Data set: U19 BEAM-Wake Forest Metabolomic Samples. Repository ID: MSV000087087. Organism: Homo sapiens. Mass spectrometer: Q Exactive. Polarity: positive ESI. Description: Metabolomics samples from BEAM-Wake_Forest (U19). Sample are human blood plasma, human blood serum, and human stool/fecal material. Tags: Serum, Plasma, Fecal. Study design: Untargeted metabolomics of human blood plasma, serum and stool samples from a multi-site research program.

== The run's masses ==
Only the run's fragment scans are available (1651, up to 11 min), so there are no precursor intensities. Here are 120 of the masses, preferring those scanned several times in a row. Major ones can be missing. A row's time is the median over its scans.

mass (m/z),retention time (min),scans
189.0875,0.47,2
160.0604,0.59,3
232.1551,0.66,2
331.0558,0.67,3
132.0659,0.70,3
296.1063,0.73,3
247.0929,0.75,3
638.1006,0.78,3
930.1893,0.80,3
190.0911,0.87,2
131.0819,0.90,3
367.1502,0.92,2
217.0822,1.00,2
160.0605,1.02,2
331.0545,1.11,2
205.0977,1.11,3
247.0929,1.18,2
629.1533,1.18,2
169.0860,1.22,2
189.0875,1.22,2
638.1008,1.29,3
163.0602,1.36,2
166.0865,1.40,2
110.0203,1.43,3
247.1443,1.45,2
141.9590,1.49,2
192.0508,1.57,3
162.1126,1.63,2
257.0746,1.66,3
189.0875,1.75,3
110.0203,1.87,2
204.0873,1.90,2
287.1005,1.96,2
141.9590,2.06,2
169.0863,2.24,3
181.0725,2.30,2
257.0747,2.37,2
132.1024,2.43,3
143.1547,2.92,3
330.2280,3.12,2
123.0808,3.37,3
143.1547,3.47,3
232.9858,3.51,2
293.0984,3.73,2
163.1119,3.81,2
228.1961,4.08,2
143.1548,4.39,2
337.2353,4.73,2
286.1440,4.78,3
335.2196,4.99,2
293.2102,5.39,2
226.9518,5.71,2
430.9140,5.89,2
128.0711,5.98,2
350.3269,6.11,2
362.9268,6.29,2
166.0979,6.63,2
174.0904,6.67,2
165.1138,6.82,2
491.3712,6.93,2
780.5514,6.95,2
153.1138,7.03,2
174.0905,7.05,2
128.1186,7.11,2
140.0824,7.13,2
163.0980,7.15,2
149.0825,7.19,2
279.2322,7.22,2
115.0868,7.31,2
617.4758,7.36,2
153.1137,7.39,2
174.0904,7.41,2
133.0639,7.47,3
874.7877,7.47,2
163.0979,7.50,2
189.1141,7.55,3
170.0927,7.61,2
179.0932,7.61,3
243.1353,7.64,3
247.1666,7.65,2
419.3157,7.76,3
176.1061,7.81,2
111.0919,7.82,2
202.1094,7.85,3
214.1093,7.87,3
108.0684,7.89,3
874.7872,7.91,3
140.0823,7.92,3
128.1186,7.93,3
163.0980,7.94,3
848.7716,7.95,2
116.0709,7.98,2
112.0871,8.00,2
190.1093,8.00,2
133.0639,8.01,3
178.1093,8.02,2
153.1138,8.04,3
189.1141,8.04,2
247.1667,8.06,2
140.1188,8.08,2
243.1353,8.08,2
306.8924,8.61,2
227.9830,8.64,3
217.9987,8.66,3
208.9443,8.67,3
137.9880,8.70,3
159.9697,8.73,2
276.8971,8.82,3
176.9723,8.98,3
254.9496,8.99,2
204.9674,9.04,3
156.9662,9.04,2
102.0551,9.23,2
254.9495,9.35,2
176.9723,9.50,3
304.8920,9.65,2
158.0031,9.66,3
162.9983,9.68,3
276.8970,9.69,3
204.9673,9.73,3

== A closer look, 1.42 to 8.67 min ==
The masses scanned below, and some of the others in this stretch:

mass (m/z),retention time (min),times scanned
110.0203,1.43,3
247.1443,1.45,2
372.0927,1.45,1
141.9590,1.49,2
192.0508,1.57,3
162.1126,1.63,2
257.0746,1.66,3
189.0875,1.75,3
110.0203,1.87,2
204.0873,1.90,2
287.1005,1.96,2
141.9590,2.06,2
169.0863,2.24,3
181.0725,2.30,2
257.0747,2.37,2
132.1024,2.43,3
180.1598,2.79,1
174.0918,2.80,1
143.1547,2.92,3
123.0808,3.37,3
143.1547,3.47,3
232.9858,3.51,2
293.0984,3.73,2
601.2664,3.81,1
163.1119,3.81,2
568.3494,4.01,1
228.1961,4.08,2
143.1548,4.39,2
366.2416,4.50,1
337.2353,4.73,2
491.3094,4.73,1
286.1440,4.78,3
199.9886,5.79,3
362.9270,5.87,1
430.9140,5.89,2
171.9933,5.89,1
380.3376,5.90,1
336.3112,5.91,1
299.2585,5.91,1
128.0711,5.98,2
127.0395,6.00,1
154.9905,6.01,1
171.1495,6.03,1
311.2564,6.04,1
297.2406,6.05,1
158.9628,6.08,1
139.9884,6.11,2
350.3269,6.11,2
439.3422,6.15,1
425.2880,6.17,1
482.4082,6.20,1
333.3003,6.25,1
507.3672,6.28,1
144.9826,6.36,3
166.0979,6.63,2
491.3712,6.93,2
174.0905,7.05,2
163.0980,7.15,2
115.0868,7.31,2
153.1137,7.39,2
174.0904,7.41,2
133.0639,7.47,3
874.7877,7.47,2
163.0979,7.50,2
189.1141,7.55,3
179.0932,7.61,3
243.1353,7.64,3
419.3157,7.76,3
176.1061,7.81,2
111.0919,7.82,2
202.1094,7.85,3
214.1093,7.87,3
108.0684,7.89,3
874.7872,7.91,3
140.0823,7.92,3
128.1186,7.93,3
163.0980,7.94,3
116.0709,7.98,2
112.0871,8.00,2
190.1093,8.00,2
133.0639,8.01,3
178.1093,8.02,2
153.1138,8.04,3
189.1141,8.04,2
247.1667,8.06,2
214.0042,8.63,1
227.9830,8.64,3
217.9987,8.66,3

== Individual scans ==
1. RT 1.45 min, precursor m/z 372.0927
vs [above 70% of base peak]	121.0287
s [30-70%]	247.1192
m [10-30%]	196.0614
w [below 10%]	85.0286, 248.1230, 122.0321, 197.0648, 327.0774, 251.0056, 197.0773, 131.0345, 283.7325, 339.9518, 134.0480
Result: Mass differences fit C6H8O6 to 196.0614. Low-mass fragments fit 85.0286 C4H5O2+.

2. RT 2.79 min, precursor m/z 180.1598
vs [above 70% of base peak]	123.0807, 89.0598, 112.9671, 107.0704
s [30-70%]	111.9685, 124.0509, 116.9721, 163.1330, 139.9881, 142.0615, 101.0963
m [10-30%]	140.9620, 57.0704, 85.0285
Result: Tentative composition C8H22NO3+. Much of the strong signal is not assigned to this ion.

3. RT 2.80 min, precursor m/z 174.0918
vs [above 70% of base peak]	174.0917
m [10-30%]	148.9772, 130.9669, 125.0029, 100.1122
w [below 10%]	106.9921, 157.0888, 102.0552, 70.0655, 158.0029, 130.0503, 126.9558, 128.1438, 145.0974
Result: Tentative composition C11H12NO+.

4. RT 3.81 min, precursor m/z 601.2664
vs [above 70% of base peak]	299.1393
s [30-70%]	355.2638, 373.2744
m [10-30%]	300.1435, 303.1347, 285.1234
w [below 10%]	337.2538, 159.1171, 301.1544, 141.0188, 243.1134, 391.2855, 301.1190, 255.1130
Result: C33H37N4O7+; most likely C33H36N4O7 as [M+H]+. No structure assigned. Confidence 0.94. Likely class: Tetrapyrroles and derivatives.
Peak formulas, by exact mass: 141.0188 C6H5O4+; 159.1171 C12H15+; 243.1134 C14H15N2O2+; 255.1130 C15H15N2O2+; 285.1234 C16H17N2O3+; 299.1393 C17H19N2O3+; 301.1190 C16H17N2O4+; 301.1544 C17H21N2O3+; 303.1347 C16H19N2O4+

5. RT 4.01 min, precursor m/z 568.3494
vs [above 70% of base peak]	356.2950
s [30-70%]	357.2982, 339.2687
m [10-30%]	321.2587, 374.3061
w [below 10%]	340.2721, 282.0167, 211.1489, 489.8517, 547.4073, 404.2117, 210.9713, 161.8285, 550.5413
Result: Tentative composition C30H50NO9+. This ion alone may not settle the call. Confidence 0.88.
Peak formulas, by exact mass: 211.1489 C16H19+; 339.2687 C24H35O+; 356.2950 C24H38NO+; 374.3061 C24H40NO2+ loss of C6H10O7

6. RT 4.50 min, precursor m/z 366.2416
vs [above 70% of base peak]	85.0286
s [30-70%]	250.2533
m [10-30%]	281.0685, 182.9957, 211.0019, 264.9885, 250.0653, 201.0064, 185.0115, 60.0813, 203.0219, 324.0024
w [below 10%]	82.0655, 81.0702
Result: Tentative composition C17H37NO5P+. This scan alone may not settle the call. Much of the strong signal is not assigned to this ion.

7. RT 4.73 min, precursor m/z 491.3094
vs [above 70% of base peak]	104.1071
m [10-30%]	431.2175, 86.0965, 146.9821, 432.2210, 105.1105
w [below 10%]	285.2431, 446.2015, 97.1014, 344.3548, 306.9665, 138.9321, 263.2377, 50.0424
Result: Low-mass fragments fit 104.1071 C5H14NO+, 97.1014 C7H13+, 86.0965 C5H12N+.

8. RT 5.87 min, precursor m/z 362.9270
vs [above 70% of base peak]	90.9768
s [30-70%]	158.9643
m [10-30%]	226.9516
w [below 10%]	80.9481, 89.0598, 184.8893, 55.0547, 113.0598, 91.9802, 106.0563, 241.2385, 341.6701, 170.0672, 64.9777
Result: Reads as salt cluster ion. Confidence 0.94.

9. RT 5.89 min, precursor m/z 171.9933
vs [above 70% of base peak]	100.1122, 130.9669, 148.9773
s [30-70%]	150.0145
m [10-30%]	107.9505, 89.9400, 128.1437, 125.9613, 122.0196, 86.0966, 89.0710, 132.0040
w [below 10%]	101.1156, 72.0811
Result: Reads as inorganic or metal-containing ion. Confidence 0.80.

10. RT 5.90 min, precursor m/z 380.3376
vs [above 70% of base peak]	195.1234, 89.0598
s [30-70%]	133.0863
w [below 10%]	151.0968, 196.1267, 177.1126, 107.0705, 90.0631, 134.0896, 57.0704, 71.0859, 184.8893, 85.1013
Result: [M+NH4]+ of C20H42O5; a weak lead is 3,6,9,12-Tetraoxatetracosan-1-ol, CCCCCCCCCCCCOCCOCCOCCOCCO or something close to it. Confidence 0.69.
Peak formulas, by exact mass: 107.0705 C4H11O3+; 151.0968 C6H15O4+; 195.1234 C8H19O5+ loss of C12H27N

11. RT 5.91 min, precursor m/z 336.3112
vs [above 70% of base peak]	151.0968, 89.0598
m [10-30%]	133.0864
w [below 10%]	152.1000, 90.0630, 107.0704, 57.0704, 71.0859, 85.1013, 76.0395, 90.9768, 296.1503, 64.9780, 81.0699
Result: Likely Triethylene Glycol Monododecyl Ether, CCCCCCCCCCCCOCCOCCOCCO or a close isomer (C18H38O4, [M+NH4]+). Confidence 0.78.
Peak formulas, by exact mass: 151.0968 C6H15O4+ loss of C12H27N

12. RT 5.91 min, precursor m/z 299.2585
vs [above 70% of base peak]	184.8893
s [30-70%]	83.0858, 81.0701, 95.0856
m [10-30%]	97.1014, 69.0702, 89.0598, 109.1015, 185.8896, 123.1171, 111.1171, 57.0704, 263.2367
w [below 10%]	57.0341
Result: The ion is C18H35O3+. Confidence 1.00.
Peak formulas, by exact mass: 57.0341 C3H5O+; 57.0704 C4H9+; 69.0702 C5H9+; 81.0701 C6H9+; 83.0858 C6H11+; 95.0856 C7H11+; 97.1014 C7H13+; 109.1015 C8H13+ loss of C10H22O3; 111.1171 C8H15+ loss of C10H20O3; 123.1171 C9H15+ loss of C9H20O3; 263.2367 C18H31O+ loss of 2 H2O

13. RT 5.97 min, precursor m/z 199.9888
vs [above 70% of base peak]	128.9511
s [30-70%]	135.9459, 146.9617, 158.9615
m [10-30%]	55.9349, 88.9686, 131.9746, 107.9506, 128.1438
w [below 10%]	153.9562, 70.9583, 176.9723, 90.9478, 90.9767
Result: Reads as inorganic or metal-containing ion. Confidence 0.80.

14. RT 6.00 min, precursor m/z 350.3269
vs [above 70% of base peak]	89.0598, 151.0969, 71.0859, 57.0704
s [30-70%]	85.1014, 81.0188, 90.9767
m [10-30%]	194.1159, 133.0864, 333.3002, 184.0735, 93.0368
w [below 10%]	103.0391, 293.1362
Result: [M+NH4]+ of C19H40O4; a weak lead is 2-[2-(2-tridecoxyethoxy)ethoxy]ethanol, CCCCCCCCCCCCCOCCOCCOCCO or something close to it. Confidence 0.55.
Peak formulas, by exact mass: 57.0704 C4H9+; 71.0859 C5H11+; 85.1014 C6H13+; 103.0391 C4H7O3+; 151.0969 C6H15O4+ loss of C13H29N; 333.3002 C19H41O4+ loss of NH3

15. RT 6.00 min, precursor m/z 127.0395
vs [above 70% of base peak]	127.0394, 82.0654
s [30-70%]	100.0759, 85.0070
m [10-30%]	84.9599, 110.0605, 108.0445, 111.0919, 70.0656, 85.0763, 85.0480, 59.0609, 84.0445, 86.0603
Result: Unassigned.

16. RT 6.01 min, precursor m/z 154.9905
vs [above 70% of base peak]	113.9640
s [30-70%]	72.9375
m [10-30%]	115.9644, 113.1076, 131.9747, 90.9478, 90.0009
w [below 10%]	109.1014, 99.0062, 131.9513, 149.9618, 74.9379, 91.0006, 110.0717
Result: Reads as inorganic or metal-containing ion. Confidence 0.80.

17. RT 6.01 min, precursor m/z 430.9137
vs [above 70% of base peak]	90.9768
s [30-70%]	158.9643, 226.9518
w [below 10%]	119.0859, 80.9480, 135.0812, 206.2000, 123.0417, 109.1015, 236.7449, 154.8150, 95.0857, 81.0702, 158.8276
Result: Reads as salt cluster ion. Confidence 0.84.

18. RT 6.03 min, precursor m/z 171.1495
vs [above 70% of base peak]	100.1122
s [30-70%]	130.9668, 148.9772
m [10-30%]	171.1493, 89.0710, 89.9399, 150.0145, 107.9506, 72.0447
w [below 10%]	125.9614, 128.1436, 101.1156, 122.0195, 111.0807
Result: C9H19N2O+; most likely C9H18N2O as [M+H]+. No structure assigned. Much of the strong signal is not assigned to this ion.

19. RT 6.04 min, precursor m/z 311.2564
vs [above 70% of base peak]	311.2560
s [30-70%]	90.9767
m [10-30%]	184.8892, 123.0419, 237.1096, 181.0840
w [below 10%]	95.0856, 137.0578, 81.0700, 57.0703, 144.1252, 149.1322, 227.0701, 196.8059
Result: The ion is C17H36NaO3+. This ion alone may not settle the call.

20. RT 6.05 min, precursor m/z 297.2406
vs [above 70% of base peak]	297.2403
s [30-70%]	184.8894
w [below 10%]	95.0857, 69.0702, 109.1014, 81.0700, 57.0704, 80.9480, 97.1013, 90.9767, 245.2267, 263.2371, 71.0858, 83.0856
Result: Low-mass fragments fit 97.1013 C7H13+, 95.0857 C7H11+, 83.0856 C6H11+, 81.0700 C6H9+, 71.0858 C5H11+, 69.0702 C5H9+, 57.0704 C4H9+.

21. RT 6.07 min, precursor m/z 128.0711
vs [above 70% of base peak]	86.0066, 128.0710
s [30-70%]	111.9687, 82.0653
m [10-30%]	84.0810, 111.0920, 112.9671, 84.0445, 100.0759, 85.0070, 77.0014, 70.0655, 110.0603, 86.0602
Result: Tentative composition C6H10NO2+.

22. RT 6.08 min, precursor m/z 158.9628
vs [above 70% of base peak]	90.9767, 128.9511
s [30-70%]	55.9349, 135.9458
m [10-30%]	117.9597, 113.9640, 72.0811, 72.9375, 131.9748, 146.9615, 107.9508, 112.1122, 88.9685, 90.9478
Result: Reads as salt cluster ion. Confidence 0.80.

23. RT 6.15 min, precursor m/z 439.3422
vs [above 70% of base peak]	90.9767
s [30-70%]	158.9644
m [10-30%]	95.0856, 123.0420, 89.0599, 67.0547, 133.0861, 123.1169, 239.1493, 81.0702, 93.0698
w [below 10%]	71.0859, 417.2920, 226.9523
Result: Tentative composition C26H47O5+. Much of the strong signal is not assigned to this ion.

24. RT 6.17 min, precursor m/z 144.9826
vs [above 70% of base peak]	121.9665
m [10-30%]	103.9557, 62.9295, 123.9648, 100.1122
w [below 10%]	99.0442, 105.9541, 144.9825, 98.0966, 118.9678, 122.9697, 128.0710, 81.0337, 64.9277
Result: Reads as inorganic or metal-containing ion. Confidence 0.80.

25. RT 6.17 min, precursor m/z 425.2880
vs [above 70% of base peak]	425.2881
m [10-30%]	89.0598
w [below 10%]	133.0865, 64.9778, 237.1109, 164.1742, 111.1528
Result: [M+Na]+ of C22H42O6; a weak lead is Span 40, CCCCCCCCCCCCCCCC(=O)OCC(O)C1OCC(O)C1O or something close to it. Confidence 0.62.
Peak formulas, by exact mass: 237.1109 C11H18NaO4+ loss of C11H24O2; 425.2881 C22H42NaO6+ (precursor)

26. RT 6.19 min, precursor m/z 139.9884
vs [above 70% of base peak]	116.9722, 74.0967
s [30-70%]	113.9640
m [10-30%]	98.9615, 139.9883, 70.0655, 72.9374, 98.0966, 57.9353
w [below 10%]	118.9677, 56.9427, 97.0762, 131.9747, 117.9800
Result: Reads as inorganic or metal-containing ion. Confidence 0.80.

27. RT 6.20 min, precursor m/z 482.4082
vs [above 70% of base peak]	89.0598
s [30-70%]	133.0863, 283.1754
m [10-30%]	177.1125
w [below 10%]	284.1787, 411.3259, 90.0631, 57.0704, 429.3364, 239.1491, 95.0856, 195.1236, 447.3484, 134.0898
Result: C25H56NO7+; most likely C25H52O7 as [M+NH4]+. No structure assigned. Confidence 0.86. Likely class: Organooxygen compounds.
Peak formulas, by exact mass: 283.1754 C12H27O7+ loss of C13H29N
Chance of each structure for C25H52O7 [M+NH4]+: 27% CCCCCCCCCCCCCOCCOCCOCCOCCOCCOCCO; 8% CCCCCCCCCCCC(C)OCCOCCOCCOCCOCCOCCO (in silico); 65% none of these

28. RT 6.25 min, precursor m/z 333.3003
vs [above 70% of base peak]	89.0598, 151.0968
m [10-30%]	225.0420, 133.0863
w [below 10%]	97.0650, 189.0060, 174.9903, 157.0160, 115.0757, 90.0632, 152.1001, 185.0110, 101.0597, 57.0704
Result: [M+H]+ of C19H40O4; a weak lead is 2-[2-(2-tridecoxyethoxy)ethoxy]ethanol, CCCCCCCCCCCCCOCCOCCOCCO or something close to it. Confidence 0.63.
Peak formulas, by exact mass: 57.0704 C4H9+; 97.0650 C6H9O+; 101.0597 C5H9O2+; 115.0757 C6H11O2+; 151.0968 C6H15O4+ loss of C13H26

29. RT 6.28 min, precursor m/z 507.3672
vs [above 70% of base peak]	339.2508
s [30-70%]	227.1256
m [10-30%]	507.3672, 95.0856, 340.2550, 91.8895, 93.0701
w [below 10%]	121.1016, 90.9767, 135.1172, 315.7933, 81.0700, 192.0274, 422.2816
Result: Low-mass fragments fit 135.1172 C10H15+, 121.1016 C9H13+, 95.0856 C7H11+, 93.0701 C7H9+, 81.0700 C6H9+.

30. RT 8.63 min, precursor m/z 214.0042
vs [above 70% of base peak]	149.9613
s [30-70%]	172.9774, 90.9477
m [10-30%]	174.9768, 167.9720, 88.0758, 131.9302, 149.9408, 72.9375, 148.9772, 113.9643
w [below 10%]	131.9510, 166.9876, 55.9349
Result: Reads as inorganic or metal-containing ion. Confidence 0.80.

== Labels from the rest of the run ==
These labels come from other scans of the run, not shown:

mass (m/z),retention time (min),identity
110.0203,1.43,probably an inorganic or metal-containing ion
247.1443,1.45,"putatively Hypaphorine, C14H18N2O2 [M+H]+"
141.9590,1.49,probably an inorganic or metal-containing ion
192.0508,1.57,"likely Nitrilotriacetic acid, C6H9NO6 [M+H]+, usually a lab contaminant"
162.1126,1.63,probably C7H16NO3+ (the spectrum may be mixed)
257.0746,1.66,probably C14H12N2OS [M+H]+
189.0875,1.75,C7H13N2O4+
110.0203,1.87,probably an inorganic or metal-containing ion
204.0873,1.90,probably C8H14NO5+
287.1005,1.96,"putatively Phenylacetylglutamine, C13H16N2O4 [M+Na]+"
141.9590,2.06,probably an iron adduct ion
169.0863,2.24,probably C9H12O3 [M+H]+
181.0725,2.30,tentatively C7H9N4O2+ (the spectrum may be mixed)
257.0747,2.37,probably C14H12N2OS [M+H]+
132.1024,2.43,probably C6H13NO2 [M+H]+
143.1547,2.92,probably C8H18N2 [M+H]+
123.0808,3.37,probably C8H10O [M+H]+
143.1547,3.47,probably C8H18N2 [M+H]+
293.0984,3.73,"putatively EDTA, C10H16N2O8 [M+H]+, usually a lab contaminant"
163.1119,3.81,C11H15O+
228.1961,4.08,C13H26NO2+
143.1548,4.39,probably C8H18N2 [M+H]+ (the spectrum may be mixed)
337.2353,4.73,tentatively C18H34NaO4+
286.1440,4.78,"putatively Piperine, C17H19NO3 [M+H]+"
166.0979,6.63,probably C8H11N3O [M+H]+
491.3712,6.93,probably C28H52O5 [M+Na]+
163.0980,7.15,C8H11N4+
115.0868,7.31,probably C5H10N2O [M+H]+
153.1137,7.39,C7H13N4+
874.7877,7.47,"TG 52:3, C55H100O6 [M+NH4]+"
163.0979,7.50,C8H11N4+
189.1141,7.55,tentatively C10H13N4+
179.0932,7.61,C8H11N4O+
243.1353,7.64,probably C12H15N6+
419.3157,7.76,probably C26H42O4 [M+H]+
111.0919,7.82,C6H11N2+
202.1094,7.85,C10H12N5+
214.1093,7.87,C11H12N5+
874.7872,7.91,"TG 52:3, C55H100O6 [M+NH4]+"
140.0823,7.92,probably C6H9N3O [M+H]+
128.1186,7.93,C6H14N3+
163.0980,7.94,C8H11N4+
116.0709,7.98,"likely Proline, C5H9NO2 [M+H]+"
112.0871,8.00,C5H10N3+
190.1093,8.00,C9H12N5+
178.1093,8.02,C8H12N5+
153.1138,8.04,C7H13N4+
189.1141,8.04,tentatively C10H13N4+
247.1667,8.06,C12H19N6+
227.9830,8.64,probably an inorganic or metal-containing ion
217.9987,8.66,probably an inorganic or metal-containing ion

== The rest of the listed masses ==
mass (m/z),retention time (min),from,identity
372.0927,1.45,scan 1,unassigned
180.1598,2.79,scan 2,tentatively C8H22NO3+ (the spectrum may be mixed)
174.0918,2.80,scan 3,tentatively C11H12NO+
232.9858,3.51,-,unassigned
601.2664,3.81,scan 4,probably C33H36N4O7 [M+H]+
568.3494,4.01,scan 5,tentatively C30H50NO9+
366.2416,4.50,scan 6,tentatively C17H37NO5P+ (the spectrum may be mixed)
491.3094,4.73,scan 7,unassigned
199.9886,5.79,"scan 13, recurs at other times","probably an inorganic or metal-containing ion (perhaps background, or a peak's tail)"
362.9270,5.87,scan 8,probably a salt cluster ion
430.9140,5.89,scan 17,probably a salt cluster ion
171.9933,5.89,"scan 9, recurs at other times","probably an inorganic or metal-containing ion (perhaps background, or a peak's tail)"
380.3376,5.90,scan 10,"tentatively 3,6,9,12-Tetraoxatetracosan-1-ol or an isomer, C20H42O5 [M+NH4]+, usually a lab contaminant"
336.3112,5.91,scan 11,"likely Triethylene Glycol Monododecyl Ether or an isomer, C18H38O4 [M+NH4]+, usually a lab contaminant"
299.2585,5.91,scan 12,C18H35O3+
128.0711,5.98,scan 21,tentatively C6H10NO2+
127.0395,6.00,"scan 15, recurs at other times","unassigned (perhaps background, or a peak's tail)"
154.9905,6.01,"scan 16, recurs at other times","probably an inorganic or metal-containing ion (perhaps background, or a peak's tail)"
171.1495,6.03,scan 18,probably C9H18N2O [M+H]+ (the spectrum may be mixed)
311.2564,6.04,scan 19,probably C17H36NaO3+
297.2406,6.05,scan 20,unassigned
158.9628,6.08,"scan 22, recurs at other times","probably a salt cluster ion (perhaps background, or a peak's tail)"
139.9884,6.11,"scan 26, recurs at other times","probably an inorganic or metal-containing ion (perhaps background, or a peak's tail)"
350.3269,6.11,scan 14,"tentatively 2-[2-(2-tridecoxyethoxy)ethoxy]ethanol or an isomer, C19H40O4 [M+NH4]+, usually a lab contaminant"
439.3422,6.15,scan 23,tentatively C26H47O5+ (the spectrum may be mixed)
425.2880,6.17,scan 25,"tentatively Span 40 or an isomer, C22H42O6 [M+Na]+, usually a lab contaminant"
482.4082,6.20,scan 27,probably C25H52O7 [M+NH4]+
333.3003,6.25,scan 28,"tentatively 2-[2-(2-tridecoxyethoxy)ethoxy]ethanol or an isomer, C19H40O4 [M+H]+, usually a lab contaminant"
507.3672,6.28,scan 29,unassigned
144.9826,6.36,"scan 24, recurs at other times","probably an inorganic or metal-containing ion (perhaps background, or a peak's tail)"
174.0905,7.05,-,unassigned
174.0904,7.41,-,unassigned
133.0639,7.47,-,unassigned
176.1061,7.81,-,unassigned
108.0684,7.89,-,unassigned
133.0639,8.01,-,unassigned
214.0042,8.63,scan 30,probably an inorganic or metal-containing ion